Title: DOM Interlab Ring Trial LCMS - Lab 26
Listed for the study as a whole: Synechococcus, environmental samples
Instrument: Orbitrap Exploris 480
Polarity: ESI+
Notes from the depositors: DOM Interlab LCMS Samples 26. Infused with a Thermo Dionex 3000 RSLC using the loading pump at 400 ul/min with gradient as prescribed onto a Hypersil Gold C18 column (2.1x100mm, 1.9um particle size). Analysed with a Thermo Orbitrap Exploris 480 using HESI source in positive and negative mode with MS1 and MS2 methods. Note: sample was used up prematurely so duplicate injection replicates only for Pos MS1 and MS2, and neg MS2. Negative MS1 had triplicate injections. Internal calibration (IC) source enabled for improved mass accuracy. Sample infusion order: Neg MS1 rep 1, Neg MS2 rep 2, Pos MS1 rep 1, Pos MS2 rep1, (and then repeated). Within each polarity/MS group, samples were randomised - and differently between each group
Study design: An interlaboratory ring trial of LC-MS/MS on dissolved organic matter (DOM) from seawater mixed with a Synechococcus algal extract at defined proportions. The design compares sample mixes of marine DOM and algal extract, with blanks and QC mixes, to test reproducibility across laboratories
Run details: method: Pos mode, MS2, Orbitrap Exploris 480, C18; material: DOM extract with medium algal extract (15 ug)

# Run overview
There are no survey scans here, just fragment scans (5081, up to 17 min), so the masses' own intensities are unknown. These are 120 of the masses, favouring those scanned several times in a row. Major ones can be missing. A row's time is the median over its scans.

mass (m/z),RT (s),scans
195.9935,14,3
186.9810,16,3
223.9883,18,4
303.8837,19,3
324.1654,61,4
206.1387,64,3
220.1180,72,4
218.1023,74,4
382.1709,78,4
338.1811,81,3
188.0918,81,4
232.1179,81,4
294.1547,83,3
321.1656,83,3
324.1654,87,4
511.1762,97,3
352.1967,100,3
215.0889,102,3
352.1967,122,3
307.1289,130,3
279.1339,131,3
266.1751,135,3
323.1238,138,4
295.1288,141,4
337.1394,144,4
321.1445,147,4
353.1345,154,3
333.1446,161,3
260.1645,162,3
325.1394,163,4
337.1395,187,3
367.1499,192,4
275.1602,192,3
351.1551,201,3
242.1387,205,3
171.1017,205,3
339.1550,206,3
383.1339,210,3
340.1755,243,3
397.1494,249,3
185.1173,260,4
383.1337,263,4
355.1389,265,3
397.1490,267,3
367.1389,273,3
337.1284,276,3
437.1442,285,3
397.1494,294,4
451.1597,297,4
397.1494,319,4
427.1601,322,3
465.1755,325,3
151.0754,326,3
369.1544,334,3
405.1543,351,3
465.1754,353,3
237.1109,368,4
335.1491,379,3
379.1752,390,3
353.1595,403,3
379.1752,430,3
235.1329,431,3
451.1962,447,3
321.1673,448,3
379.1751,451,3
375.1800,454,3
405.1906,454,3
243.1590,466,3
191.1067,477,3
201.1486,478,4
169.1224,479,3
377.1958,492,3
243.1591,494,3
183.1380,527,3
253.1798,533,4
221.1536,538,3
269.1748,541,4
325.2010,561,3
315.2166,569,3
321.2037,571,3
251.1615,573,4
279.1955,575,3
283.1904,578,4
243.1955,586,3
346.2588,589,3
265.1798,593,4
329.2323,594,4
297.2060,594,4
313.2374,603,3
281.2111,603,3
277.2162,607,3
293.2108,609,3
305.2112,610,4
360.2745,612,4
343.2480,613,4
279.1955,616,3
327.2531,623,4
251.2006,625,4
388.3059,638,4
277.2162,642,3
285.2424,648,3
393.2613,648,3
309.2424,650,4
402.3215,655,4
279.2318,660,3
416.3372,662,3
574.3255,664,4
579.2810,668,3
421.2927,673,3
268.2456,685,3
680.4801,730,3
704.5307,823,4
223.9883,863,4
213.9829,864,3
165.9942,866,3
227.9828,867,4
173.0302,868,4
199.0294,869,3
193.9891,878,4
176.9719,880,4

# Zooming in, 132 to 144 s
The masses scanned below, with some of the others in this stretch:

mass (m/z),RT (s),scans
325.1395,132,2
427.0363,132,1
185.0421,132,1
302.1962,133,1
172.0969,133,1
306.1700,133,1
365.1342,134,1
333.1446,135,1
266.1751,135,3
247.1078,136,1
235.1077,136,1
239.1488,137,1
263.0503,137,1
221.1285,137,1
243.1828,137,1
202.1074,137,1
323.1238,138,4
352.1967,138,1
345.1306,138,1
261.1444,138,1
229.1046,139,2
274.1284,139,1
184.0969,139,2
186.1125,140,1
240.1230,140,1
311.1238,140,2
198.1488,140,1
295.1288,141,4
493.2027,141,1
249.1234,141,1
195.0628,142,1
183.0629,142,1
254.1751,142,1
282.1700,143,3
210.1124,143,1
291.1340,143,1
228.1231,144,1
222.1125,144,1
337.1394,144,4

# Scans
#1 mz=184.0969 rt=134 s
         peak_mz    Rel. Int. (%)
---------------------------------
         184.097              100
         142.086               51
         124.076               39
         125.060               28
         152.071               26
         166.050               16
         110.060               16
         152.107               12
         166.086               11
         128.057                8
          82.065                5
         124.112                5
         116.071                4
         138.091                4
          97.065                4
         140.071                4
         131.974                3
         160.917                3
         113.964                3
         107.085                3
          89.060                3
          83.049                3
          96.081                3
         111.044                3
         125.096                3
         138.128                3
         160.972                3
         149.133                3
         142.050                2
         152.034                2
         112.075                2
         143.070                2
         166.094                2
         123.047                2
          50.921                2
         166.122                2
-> Composition C9H14NO3+; not identified further. Estimated probability 0.99.
Peaks:
- 82.065 C5H8N+
- 83.049 C5H7O+
- 89.060 C4H9O2+ (loss of C5H5NO)
- 96.081 C6H10N+ (loss of C3H4O3)
- 97.065 C6H9O+ (loss of C3H5NO2)
- 107.085 C8H11+ (loss of CH3NO3)
- 110.060 C6H8NO+ (loss of C3H6O2)
- 111.044 C6H7O2+ (loss of C3H7NO)
- 112.075 C6H10NO+ (loss of C3H4O2)
- 116.071 C5H10NO2+ (loss of C4H4O)
- 124.076 C7H10NO+ (loss of C2H4O2)
- 125.060 C7H9O2+ (loss of C2H5NO)
- 125.096 C8H13O+ (loss of CHNO2)
- 138.091 C8H12NO+ (loss of CH2O2)
- 140.071 C7H10NO2+ (loss of C2H4O)
- 142.050 C6H8NO3+ (loss of C3H6)
- 142.086 C7H12NO2+ (loss of C2H2O)
- 143.070 C7H11O3+ (loss of C2H3N)
- 152.071 C8H10NO2+ (loss of CH4O)
- 166.086 C9H12NO2+ (loss of H2O)
- 184.097 precursor

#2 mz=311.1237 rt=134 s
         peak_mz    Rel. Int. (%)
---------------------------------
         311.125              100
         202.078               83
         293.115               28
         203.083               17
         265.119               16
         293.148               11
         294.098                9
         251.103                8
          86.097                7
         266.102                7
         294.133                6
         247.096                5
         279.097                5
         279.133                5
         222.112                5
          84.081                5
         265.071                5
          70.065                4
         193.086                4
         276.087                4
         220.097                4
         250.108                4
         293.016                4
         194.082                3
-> Ion formula probably C14H19N2O6+. This spectrum alone may not be enough to confirm it.

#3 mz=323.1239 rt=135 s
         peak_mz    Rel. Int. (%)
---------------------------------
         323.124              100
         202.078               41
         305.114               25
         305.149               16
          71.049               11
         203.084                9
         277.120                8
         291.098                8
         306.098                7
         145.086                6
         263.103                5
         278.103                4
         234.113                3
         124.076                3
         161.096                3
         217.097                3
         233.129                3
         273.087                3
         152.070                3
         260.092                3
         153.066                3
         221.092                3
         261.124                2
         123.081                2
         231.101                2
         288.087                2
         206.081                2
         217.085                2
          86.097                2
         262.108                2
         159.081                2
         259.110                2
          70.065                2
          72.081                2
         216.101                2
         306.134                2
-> Ion formula probably C15H19N2O6+.

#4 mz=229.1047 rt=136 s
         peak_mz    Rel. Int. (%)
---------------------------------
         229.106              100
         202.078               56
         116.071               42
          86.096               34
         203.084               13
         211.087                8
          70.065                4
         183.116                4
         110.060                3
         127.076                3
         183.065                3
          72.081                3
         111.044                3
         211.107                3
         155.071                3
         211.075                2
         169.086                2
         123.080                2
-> Small ions: 155.071 C8H11O3+, 110.060 C6H8NO+, 86.096 C5H12N+, 72.081 C4H10N+, 70.065 C4H8N+. Often a marker: 86.096 (leucine or isoleucine immonium); isomers are possible. Formula: undetermined. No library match.

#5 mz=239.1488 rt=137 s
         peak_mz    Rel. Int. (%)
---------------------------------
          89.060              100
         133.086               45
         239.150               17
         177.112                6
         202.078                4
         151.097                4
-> [M+H]+ of C10H22O6, probably pentaethylene glycol, OCCOCCOCCOCCOCCO. Estimated probability 0.90.
Peaks:
- 89.060 C4H9O2+ from *CCOCCO
- 133.086 C6H13O3+ from *CCOCCOCCO
- 151.097 C6H15O4+ from *OCCOCCOCCO
- 177.112 C8H17O4+ from *CCOCCOCCOCCO
- 239.150 precursor
Possible structures for C10H22O6 [M+H]+ (probability):
- pentaethylene glycol, OCCOCCOCCOCCOCCO (0.90)
- other (0.10)

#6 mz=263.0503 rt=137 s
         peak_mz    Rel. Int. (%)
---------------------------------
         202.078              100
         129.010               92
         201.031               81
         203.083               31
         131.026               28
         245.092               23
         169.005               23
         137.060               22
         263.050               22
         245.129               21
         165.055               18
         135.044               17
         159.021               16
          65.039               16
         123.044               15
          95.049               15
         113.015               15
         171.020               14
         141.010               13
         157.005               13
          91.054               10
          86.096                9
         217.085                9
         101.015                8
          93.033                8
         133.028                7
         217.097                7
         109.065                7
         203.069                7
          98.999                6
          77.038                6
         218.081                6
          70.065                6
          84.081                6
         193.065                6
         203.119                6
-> Small ions: 137.060 C8H9O2+, 123.044 C7H7O2+, 95.049 C6H7O+, 93.033 C6H5O+, 91.054 C7H7+, 77.038 C6H5+, 65.039 C5H5+. Formula: undetermined. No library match.

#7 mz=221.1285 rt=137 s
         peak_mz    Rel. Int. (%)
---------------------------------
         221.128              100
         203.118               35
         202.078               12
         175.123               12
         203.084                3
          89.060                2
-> Ion C12H17N2O2+, likely [M+H]+ of C12H16N2O2; structure open. Estimated probability 0.75.
Peaks:
- 175.123 C11H15N2+ (loss of CH2O2)
- 203.118 C12H15N2O+ (loss of H2O)
- 221.128 precursor

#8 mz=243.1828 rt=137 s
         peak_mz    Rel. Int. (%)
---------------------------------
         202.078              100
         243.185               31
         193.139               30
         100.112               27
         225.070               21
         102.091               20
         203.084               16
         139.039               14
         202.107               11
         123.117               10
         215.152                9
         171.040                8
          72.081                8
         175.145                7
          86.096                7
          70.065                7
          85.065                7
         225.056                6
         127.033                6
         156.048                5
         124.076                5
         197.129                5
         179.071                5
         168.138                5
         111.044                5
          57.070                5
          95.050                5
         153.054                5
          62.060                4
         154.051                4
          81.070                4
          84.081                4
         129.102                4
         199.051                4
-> Small ions: 124.076 C7H10NO+, 123.117 C9H15+, 102.091 C5H12NO+, 100.112 C6H14N+, 86.096 C5H12N+, 72.081 C4H10N+, 70.065 C4H8N+. Formula: undetermined. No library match.

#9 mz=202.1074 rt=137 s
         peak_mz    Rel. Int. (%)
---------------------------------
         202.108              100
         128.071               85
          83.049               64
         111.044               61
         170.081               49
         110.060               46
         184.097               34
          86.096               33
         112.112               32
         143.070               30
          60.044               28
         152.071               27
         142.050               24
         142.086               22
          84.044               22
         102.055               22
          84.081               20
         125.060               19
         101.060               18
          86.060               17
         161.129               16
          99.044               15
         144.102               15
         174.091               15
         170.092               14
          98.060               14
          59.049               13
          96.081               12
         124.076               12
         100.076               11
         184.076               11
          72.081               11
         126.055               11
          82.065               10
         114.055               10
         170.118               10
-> Composition C9H16NO4+; not identified further. Estimated probability 1.00.
Peaks:
- 59.049 C3H7O+
- 60.044 C2H6NO+
- 72.081 C4H10N+
- 82.065 C5H8N+
- 83.049 C5H7O+
- 84.044 C4H6NO+
- 84.081 C5H10N+
- 86.060 C4H8NO+
- 86.096 C5H12N+
- 96.081 C6H10N+
- 98.060 C5H8NO+
- 99.044 C5H7O2+
- 100.076 C5H10NO+
- 101.060 C5H9O2+
- 102.055 C4H8NO2+
- 110.060 C6H8NO+ (loss of C3H8O3)
- 111.044 C6H7O2+ (loss of C3H9NO2)
- 112.112 C7H14N+ (loss of C2H2O4)
- 114.055 C5H8NO2+ (loss of C4H8O2)
- 124.076 C7H10NO+ (loss of C2H6O3)
- 125.060 C7H9O2+ (loss of C2H7NO2)
- 126.055 C6H8NO2+ (loss of C3H8O2)
- 128.071 C6H10NO2+ (loss of C3H6O2)
- 142.050 C6H8NO3+ (loss of C3H8O)
- 142.086 C7H12NO2+ (loss of C2H4O2)
- 143.070 C7H11O3+ (loss of C2H5NO)
- 144.102 C7H14NO2+ (loss of C2H2O2)
- 152.071 C8H10NO2+
- 170.081 C8H12NO3+ (loss of CH4O)
- 184.097 C9H14NO3+ (loss of H2O)
- 202.108 precursor

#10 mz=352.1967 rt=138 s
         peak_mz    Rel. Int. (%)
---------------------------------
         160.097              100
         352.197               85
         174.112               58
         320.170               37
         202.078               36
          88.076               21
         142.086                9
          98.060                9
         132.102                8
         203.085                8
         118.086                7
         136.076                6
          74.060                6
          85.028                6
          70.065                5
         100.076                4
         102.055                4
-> Ion C15H30NO8+, likely [M+H]+ of C15H29NO8; structure open. Estimated probability 0.74.
Peaks:
- 70.065 C4H8N+
- 74.060 C3H8NO+
- 85.028 C4H5O2+
- 88.076 C4H10NO+
- 98.060 C5H8NO+
- 100.076 C5H10NO+
- 102.055 C4H8NO2+
- 118.086 C5H12NO2+
- 132.102 C6H14NO2+
- 136.076 C8H10NO+
- 142.086 C7H12NO2+
- 160.097 C7H14NO3+
- 174.112 C8H16NO3+
- 320.170 C14H26NO7+ (loss of CH4O)
- 352.197 precursor

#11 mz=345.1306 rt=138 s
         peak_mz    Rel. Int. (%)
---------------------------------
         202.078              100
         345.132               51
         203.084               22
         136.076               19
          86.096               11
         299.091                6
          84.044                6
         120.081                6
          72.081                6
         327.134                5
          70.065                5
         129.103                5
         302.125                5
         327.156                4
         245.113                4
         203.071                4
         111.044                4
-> Small ions: 136.076 C8H10NO+, 120.081 C8H10N+, 86.096 C5H12N+, 84.044 C4H6NO+, 72.081 C4H10N+, 70.065 C4H8N+. Often a marker: 136.076 (tyrosine immonium); isomers are possible. Formula: undetermined. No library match.

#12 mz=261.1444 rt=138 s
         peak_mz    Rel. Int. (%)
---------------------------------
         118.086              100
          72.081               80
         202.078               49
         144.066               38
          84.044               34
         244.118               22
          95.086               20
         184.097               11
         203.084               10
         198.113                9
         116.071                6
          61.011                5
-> Ion C11H21N2O5+, likely [M+H]+ of C11H20N2O5; structure open. Estimated probability 0.96.
Peaks:
- 72.081 C4H10N+
- 84.044 C4H6NO+
- 95.086 C7H11+
- 116.071 C5H10NO2+
- 118.086 C5H12NO2+
- 144.066 C6H10NO3+
- 184.097 C9H14NO3+ (loss of C2H7NO2)
- 198.113 C10H16NO3+ (loss of CH5NO2)
- 244.118 C11H18NO5+ (loss of NH3)
Possible structures for C11H20N2O5 [M+H]+ (probability):
- COC(=O)C(N)CCC(=O)NC(C(=O)O)C(C)C (in silico) (0.12)
- other (0.88)

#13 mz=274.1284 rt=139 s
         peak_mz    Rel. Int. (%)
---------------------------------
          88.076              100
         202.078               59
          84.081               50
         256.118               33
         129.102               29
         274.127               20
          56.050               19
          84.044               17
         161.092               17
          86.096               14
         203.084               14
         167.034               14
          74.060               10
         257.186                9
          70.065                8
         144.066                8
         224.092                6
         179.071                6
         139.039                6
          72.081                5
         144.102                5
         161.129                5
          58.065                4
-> Precursor loses H2O to 256.118. Small ions: 144.066 C6H10NO3+, 139.039 C7H7O3+, 129.102 C6H13N2O+, 88.076 C4H10NO+, 86.096 C5H12N+, 84.081 C5H10N+, 84.044 C4H6NO+, 74.060 C3H8NO+, 72.081 C4H10N+, 70.065 C4H8N+, 56.050 C3H6N+. Often a marker: 84.081 (lysine or pipecolate immonium), 84.044 (glutamate or glutamine fragment); isomers are possible. Formula: undetermined. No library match.

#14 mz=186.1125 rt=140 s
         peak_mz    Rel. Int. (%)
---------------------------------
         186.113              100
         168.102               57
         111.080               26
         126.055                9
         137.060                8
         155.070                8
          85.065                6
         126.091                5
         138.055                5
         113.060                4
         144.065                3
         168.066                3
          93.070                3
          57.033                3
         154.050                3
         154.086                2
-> Composition C9H16NO3+; not identified further. Estimated probability 1.00.
Peaks:
- 57.033 C3H5O+
- 85.065 C5H9O+
- 93.070 C7H9+ (loss of C2H7NO3)
- 111.080 C7H11O+ (loss of C2H5NO2)
- 113.060 C6H9O2+ (loss of C3H7NO)
- 126.055 C6H8NO2+ (loss of C3H8O)
- 126.091 C7H12NO+ (loss of C2H4O2)
- 137.060 C8H9O2+
- 138.055 C7H8NO2+
- 144.065 C6H10NO3+ (loss of C3H6)
- 154.086 C8H12NO2+ (loss of CH4O)
- 155.070 C8H11O3+ (loss of CH5N)
- 168.102 C9H14NO2+ (loss of H2O)
- 186.113 precursor

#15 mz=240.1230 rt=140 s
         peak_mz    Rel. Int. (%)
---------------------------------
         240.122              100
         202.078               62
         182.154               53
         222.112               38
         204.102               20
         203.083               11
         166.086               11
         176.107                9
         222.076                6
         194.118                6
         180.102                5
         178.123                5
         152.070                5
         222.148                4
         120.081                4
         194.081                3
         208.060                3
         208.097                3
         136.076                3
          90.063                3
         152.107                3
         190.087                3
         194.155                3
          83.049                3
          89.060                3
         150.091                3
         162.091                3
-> Ion formula probably C12H18NO4+.

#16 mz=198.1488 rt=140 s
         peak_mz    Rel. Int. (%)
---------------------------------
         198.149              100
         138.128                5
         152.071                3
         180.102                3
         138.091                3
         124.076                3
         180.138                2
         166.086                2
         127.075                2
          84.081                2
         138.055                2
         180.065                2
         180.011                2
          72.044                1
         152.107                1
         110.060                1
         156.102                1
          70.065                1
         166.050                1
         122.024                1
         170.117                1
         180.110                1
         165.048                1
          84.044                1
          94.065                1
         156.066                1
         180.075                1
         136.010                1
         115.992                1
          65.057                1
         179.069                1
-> Composition C11H20NO2+; not identified further. Estimated probability 0.97.
Peaks:
- 70.065 C4H8N+
- 72.044 C3H6NO+
- 84.044 C4H6NO+
- 84.081 C5H10N+
- 94.065 C6H8N+
- 110.060 C6H8NO+ (loss of C5H12O)
- 124.076 C7H10NO+ (loss of C4H10O)
- 127.075 C7H11O2+ (loss of C4H9N)
- 138.091 C8H12NO+ (loss of C3H8O)
- 138.128 C9H16N+ (loss of C2H4O2)
- 152.107 C9H14NO+ (loss of C2H6O)
- 156.102 C8H14NO2+ (loss of C3H6)
- 170.117 C9H16NO2+ (loss of C2H4)
- 180.138 C11H18NO+ (loss of H2O)
- 198.149 precursor

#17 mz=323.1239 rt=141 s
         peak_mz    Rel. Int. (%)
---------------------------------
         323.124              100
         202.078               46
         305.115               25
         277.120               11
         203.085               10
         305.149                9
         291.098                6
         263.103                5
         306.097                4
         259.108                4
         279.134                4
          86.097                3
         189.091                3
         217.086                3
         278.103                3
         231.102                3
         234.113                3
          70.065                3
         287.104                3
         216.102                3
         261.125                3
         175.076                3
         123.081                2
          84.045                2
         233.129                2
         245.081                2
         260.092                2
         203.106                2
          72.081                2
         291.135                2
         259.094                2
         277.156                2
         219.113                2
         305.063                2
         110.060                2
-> Ion formula probably C15H19N2O6+.

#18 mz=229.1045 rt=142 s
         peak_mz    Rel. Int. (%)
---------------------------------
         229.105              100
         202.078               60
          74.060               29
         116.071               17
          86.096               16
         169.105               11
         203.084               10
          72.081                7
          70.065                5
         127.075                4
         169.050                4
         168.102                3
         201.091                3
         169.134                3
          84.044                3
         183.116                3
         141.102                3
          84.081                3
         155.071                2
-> Small ions: 169.050 C8H9O4+, 86.096 C5H12N+, 74.060 C3H8NO+, 72.081 C4H10N+, 70.065 C4H8N+. Often a marker: 86.096 (leucine or isoleucine immonium); isomers are possible. Formula: undetermined. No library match.

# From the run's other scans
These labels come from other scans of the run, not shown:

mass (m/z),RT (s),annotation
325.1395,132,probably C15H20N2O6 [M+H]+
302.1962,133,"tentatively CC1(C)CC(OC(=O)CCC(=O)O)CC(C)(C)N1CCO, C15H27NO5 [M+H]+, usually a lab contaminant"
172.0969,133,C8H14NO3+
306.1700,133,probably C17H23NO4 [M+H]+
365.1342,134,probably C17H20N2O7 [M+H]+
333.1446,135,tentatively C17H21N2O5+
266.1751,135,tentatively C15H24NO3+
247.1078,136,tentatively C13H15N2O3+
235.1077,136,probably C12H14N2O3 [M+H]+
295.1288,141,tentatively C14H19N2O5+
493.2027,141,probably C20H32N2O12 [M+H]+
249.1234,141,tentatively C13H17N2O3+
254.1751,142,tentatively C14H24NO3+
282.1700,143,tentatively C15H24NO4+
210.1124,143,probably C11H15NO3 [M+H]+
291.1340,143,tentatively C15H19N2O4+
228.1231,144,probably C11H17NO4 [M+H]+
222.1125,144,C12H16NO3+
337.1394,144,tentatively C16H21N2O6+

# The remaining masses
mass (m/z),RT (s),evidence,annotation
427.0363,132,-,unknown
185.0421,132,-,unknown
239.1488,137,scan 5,"likely pentaethylene glycol, C10H22O6 [M+H]+, usually a lab contaminant"
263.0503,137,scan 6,unknown
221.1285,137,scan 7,probably C12H16N2O2 [M+H]+
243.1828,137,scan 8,unknown
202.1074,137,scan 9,C9H16NO4+
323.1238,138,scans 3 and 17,tentatively C15H19N2O6+
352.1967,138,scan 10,probably C15H29NO8 [M+H]+
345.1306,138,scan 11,unknown
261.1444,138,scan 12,probably C11H20N2O5 [M+H]+
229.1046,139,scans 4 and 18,unknown
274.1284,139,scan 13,unknown
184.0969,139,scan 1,C9H14NO3+
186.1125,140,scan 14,C9H16NO3+
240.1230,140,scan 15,tentatively C12H18NO4+
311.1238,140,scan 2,tentatively C14H19N2O6+
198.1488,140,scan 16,C11H20NO2+
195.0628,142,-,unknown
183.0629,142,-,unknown